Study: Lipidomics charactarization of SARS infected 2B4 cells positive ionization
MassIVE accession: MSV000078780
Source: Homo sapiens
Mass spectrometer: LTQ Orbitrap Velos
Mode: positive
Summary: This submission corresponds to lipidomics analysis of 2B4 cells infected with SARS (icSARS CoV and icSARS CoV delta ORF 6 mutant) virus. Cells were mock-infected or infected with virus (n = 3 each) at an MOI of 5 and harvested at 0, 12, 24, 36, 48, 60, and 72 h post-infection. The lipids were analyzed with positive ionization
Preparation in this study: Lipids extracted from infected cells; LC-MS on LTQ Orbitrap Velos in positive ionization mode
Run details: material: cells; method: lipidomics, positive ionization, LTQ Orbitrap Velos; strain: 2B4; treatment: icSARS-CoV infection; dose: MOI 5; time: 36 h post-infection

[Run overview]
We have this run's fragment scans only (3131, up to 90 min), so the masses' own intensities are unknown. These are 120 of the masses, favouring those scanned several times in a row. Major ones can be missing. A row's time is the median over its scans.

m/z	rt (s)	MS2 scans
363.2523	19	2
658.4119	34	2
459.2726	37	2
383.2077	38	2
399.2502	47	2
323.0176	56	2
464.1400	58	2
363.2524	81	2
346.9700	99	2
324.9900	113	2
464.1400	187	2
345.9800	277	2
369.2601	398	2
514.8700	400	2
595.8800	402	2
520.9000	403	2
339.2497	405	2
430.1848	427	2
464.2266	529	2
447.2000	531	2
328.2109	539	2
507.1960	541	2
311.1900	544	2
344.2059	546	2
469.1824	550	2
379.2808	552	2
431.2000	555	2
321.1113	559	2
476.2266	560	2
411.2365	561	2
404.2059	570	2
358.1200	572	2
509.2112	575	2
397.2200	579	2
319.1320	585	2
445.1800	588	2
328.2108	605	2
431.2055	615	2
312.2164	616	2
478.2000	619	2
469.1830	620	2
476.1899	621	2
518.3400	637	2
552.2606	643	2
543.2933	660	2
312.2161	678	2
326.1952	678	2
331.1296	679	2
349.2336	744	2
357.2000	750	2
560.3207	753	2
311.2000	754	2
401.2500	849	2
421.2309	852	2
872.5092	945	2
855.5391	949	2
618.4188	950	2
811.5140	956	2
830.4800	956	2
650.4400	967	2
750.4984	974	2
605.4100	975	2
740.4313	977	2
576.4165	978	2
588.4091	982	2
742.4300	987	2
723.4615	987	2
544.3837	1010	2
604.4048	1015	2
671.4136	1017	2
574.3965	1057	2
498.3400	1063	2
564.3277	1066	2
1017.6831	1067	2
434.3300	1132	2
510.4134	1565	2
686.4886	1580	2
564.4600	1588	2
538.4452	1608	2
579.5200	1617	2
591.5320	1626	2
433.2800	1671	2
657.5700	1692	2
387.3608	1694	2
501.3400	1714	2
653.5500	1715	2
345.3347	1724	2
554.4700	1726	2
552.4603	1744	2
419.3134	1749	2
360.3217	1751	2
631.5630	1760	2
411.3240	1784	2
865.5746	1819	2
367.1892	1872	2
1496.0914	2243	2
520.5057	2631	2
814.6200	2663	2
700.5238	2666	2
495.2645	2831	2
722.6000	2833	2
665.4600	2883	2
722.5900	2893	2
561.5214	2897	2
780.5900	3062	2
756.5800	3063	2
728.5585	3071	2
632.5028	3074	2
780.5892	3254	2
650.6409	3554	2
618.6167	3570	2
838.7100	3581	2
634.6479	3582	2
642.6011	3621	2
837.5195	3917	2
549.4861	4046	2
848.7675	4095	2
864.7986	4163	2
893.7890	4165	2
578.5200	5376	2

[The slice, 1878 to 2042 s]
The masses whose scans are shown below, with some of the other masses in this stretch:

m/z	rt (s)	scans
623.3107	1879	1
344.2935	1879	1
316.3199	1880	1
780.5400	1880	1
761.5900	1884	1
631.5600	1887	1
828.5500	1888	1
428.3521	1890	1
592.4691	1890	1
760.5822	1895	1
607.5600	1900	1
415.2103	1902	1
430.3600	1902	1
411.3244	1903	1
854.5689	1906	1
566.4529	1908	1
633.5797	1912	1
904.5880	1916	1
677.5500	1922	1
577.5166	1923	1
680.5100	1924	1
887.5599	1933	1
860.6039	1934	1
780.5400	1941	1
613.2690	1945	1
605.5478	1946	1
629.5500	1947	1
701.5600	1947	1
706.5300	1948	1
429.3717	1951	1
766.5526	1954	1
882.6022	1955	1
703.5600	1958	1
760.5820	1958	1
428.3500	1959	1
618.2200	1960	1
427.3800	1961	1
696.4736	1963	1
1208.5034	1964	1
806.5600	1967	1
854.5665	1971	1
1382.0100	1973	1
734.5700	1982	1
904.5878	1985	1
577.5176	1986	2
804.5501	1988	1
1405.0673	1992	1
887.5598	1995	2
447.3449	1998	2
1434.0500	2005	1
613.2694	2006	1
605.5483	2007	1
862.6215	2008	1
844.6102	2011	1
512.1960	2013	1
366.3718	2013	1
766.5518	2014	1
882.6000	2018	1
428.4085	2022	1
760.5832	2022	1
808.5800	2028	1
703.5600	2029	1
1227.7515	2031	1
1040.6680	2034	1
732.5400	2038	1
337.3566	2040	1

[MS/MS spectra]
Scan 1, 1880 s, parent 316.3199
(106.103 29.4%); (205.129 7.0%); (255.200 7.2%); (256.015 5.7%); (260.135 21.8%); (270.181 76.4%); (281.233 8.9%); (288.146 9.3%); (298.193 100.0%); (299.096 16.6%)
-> Best ion formula, uncertain: C19H42NO2+.

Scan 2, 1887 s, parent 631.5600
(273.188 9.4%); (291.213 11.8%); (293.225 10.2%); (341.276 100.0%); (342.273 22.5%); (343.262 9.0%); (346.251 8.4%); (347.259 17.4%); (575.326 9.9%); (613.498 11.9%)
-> Best ion formula, uncertain: C41H75O4+. A better scan would help confirm this. Some main peaks are unassigned, so the spectrum may be mixed.

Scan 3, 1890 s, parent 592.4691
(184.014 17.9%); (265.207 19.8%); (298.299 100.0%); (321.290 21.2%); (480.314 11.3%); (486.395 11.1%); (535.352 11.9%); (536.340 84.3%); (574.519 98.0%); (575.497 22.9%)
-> Ion formula C32H67NO6P+; adduct and structure open. A better scan would help confirm this.

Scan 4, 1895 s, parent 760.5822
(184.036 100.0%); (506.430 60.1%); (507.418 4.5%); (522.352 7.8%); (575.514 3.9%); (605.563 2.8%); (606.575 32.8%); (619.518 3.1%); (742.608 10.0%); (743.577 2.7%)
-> Probably PC 34:1, C42H82NO8P, as [M+H]+.
Fragment ions: m/z 522.352 C26H53NO7P+ | m/z 507.418 C28H60O5P+ | m/z 506.430 C28H61NO4P+ | m/z 184.036 C4H11NO5P+

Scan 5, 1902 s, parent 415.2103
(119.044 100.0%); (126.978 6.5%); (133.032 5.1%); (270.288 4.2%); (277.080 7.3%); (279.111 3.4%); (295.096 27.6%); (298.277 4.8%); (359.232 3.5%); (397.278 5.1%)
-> Best ion formula, uncertain: C24H31O6+. A better scan would help confirm this. Some main peaks are unassigned, so the spectrum may be mixed.

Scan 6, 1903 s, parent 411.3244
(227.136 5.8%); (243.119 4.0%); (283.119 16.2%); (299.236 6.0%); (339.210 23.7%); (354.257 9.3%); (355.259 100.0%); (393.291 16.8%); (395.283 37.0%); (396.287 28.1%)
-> Best ion formula, uncertain: C28H43O2+. A better scan would help confirm this. Some main peaks are unassigned, so the spectrum may be mixed.

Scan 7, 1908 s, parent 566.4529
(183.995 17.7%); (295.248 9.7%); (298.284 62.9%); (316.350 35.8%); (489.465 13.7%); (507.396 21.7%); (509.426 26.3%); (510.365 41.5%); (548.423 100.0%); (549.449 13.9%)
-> Best ion formula, uncertain: C30H65NO6P+. A better scan would help confirm this.

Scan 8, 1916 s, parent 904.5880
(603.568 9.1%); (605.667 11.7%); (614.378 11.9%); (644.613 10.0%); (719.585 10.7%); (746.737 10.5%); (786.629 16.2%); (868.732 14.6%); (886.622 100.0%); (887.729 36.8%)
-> Best ion formula, uncertain: C47H87NO13P+. Some main peaks are unassigned, so the spectrum may be mixed.

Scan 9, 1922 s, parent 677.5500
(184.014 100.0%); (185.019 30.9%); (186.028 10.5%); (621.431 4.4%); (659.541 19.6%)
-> Likely inorganic or metal-containing ion. A better scan would help confirm this.

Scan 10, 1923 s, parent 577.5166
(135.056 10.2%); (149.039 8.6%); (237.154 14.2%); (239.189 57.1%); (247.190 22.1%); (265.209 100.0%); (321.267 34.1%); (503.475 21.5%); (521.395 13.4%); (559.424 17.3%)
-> Best ion formula, uncertain: C37H69O4+. A better scan would help confirm this.

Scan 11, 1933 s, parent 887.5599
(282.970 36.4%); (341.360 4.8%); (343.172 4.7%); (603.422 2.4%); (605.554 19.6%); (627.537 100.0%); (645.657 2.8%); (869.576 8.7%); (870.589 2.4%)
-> Likely formula C45H85O13P ([M+Na]+, ion C45H85NaO13P+). Class: Glycerophospholipids. A better scan would help confirm this.
Fragment ions: m/z 627.537 C41H71O4+ | m/z 343.172 C15H28NaO7+

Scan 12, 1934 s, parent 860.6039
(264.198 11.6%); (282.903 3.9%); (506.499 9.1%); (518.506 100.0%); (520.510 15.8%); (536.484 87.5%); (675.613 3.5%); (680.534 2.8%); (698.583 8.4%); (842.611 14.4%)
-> Best ion formula, uncertain: C46H86NO13+. A better scan would help confirm this.

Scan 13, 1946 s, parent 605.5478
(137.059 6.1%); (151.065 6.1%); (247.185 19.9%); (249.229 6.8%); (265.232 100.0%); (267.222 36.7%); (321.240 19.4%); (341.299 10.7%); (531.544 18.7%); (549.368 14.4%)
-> Ion formula C39H73O4+; adduct and structure open. A better scan would help confirm this.

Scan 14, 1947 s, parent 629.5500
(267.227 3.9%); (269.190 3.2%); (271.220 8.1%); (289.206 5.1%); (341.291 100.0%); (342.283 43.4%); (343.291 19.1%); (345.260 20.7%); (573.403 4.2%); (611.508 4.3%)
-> Best ion formula, uncertain: C41H73O4+. A better scan would help confirm this. Some main peaks are unassigned, so the spectrum may be mixed.

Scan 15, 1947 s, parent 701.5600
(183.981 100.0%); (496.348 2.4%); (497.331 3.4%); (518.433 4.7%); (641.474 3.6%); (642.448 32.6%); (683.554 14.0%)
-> Best ion formula, uncertain: C39H78N2O6P+. A better scan would help confirm this.

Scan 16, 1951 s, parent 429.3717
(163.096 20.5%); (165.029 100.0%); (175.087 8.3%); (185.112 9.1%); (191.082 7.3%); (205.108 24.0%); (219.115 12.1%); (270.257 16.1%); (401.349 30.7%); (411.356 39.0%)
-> Best ion formula, uncertain: C29H49O2+. Some main peaks are unassigned, so the spectrum may be mixed.

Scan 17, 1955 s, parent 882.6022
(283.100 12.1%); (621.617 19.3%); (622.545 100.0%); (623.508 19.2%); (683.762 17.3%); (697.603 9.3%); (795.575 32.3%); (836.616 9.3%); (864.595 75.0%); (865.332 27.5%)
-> Ion formula C45H89NO13P+; adduct and structure open. Class: Glycerophospholipids. This ion alone may not settle the call.
Fragment ions: m/z 864.595 C45H87NO12P+ (loss of H2O) | m/z 795.575 C42H84O11P+ (loss of C3H5NO2) | m/z 623.508 C34H71O9+ | m/z 621.617 C41H81O3+ | m/z 283.100 C20H13NO+•

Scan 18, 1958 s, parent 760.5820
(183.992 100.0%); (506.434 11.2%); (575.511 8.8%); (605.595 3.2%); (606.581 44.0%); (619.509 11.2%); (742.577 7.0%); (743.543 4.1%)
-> Likely formula C42H82NO8P ([M+H]+, ion C42H83NO8P+). Class: Glycerophospholipids.
Fragment ions: m/z 606.581 C39H76NO3+ | m/z 506.434 C28H61NO4P+ | m/z 183.992 C7H5O4P+•

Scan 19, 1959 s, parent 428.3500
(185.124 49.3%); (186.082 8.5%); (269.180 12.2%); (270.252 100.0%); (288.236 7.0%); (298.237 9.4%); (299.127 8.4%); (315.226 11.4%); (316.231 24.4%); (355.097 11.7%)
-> Best ion formula, uncertain: C28H46NO2+. A better scan would help confirm this. Some main peaks are unassigned, so the spectrum may be mixed.

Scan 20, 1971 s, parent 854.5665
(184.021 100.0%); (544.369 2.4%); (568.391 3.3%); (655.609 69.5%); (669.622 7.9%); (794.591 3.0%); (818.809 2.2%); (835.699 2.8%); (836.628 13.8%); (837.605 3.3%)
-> Best ion formula, uncertain: C50H81NO8P+. A better scan would help confirm this.

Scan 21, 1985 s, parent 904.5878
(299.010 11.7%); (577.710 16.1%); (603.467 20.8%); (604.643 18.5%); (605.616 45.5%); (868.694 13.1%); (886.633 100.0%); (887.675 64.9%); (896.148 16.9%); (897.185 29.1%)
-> Best ion formula, uncertain: C47H87NO13P+. Some main peaks are unassigned, so the spectrum may be mixed.

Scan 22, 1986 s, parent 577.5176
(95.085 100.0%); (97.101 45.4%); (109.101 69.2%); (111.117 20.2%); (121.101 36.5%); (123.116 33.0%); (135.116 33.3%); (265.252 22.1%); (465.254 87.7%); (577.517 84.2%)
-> Likely formula C37H70O5 ([M+H-H2O]+, ion C37H69O4+).
Fragment ions: m/z 577.517 precursor | m/z 265.252 C18H33O+ | m/z 135.116 C10H15+ | m/z 123.116 C9H15+ | m/z 121.101 C9H13+ | m/z 111.117 C8H15+ | m/z 109.101 C8H13+ | m/z 97.101 C7H13+ | m/z 95.085 C7H11+

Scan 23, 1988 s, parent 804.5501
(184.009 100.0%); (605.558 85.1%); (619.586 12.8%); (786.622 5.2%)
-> Best ion formula, uncertain: C46H79NO8P+. A better scan would help confirm this.

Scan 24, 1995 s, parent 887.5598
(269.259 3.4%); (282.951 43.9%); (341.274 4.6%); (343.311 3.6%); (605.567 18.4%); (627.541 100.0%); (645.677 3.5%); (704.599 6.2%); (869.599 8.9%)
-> Likely formula C45H85O13P ([M+Na]+, ion C45H85NaO13P+). Class: Glycerophospholipids. A better scan would help confirm this.
Fragment ions: m/z 627.541 C36H77NaO4P+ | m/z 605.567 C43H73O+

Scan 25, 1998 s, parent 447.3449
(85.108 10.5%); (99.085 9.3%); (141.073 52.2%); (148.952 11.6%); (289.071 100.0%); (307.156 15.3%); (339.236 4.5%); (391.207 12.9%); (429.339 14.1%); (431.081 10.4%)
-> Best ion formula, uncertain: C28H47O4+. A better scan would help confirm this. Some main peaks are unassigned, so the spectrum may be mixed.

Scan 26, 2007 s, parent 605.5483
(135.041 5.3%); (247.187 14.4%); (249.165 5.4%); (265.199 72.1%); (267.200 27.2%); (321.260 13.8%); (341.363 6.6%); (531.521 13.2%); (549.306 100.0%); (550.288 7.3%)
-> Ion formula C39H73O4+; adduct and structure open. A better scan would help confirm this. Some main peaks are unassigned, so the spectrum may be mixed.

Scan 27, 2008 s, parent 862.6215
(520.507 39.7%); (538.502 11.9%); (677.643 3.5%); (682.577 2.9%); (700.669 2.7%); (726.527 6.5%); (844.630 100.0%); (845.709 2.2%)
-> Best ion formula, uncertain: C46H88NO13+. A better scan would help confirm this. Some main peaks are unassigned, so the spectrum may be mixed.

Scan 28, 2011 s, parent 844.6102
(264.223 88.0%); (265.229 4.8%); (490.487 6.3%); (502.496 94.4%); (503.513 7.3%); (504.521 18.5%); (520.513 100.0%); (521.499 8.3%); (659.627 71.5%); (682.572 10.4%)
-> Ion formula C46H86NO12+; adduct and structure open. A better scan would help confirm this.

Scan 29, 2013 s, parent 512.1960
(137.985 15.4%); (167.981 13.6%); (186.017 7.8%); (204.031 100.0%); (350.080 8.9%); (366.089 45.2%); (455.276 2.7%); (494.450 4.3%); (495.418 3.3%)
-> Ion formula C20H34NO14+; adduct and structure open. A better scan would help confirm this. Some main peaks are unassigned, so the spectrum may be mixed.

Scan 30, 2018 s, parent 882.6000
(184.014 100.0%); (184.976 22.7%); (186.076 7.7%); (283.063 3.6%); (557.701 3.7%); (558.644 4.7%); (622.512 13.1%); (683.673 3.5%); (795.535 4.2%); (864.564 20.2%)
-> Best ion formula, uncertain: C52H85NO8P+. A better scan would help confirm this.
Fragment ions: m/z 864.564 C52H81O8P+• | m/z 186.076 C8H12NO4+

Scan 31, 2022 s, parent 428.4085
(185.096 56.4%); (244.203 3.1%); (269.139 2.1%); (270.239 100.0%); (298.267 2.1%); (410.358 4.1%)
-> Best ion formula, uncertain: C26H54NO3+. A better scan would help confirm this.

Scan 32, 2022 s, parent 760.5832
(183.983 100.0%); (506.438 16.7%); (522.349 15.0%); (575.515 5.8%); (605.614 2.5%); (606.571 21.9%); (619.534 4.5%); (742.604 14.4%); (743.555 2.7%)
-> Ion formula C42H83NO8P+; adduct and structure open. A better scan would help confirm this. Some main peaks are unassigned, so the spectrum may be mixed.

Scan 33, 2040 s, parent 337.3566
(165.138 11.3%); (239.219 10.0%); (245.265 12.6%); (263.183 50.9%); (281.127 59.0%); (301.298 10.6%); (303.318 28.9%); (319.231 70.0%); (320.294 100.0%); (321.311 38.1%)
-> Best ion formula, uncertain: C22H45N2+. Some main peaks are unassigned, so the spectrum may be mixed.

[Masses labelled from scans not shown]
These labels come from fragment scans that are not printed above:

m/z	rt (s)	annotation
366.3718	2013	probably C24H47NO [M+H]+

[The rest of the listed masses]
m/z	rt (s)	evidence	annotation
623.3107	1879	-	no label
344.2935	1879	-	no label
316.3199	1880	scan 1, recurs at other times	tentatively C19H42NO2+ (perhaps background, or a peak's tail)
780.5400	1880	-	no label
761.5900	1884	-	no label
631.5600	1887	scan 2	tentatively C41H75O4+ (the spectrum may be mixed)
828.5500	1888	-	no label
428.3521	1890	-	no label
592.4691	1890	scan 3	probably C32H67NO6P+
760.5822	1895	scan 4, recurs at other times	likely PC 34:1, C42H82NO8P [M+H]+ (perhaps background, or a peak's tail)
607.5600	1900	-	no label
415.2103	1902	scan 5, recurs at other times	tentatively C24H31O6+ (the spectrum may be mixed) (perhaps background, or a peak's tail)
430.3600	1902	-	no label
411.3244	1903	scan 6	tentatively C28H43O2+ (the spectrum may be mixed)
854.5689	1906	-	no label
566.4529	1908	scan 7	tentatively C30H65NO6P+
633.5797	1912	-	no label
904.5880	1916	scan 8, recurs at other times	tentatively C47H87NO13P+ (the spectrum may be mixed) (perhaps background, or a peak's tail)
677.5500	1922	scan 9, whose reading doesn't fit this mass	no label
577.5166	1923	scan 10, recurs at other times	tentatively C37H69O4+ (perhaps background, or a peak's tail)
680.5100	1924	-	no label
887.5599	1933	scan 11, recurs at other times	probably C45H85O13P [M+Na]+ (perhaps background, or a peak's tail)
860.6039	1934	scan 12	tentatively C46H86NO13+
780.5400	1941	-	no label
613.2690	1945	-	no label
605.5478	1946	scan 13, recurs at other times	probably C39H73O4+ (perhaps background, or a peak's tail)
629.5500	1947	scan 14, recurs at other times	tentatively C41H73O4+ (the spectrum may be mixed) (perhaps background, or a peak's tail)
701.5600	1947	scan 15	tentatively C39H78N2O6P+
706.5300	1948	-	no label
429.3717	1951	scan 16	tentatively C29H49O2+ (the spectrum may be mixed)
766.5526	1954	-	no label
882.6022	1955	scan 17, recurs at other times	probably C45H89NO13P+ (perhaps background, or a peak's tail)
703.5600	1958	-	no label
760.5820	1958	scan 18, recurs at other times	probably C42H82NO8P [M+H]+ (perhaps background, or a peak's tail)
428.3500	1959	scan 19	tentatively C28H46NO2+ (the spectrum may be mixed)
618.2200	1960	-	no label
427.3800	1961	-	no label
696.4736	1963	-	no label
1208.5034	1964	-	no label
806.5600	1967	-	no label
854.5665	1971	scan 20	tentatively C50H81NO8P+
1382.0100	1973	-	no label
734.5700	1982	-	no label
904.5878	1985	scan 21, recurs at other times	tentatively C47H87NO13P+ (the spectrum may be mixed) (perhaps background, or a peak's tail)
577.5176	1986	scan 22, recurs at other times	probably C37H70O5 [M+H-H2O]+ (perhaps background, or a peak's tail)
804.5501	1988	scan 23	tentatively C46H79NO8P+
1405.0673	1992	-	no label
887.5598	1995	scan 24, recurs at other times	probably C45H85O13P [M+Na]+ (perhaps background, or a peak's tail)
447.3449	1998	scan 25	tentatively C28H47O4+ (the spectrum may be mixed)
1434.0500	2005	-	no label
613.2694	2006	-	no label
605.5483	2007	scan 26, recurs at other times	probably C39H73O4+ (the spectrum may be mixed) (perhaps background, or a peak's tail)
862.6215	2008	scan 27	tentatively C46H88NO13+ (the spectrum may be mixed)
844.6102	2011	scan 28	probably C46H86NO12+
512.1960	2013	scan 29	probably C20H34NO14+ (the spectrum may be mixed)
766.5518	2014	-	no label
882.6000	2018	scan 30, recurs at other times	tentatively C52H85NO8P+ (perhaps background, or a peak's tail)
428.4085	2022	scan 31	tentatively C26H54NO3+
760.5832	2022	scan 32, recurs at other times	probably C42H83NO8P+ (the spectrum may be mixed) (perhaps background, or a peak's tail)
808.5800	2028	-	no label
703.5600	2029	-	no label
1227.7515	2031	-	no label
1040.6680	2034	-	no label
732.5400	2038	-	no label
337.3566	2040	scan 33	tentatively C22H45N2+ (the spectrum may be mixed)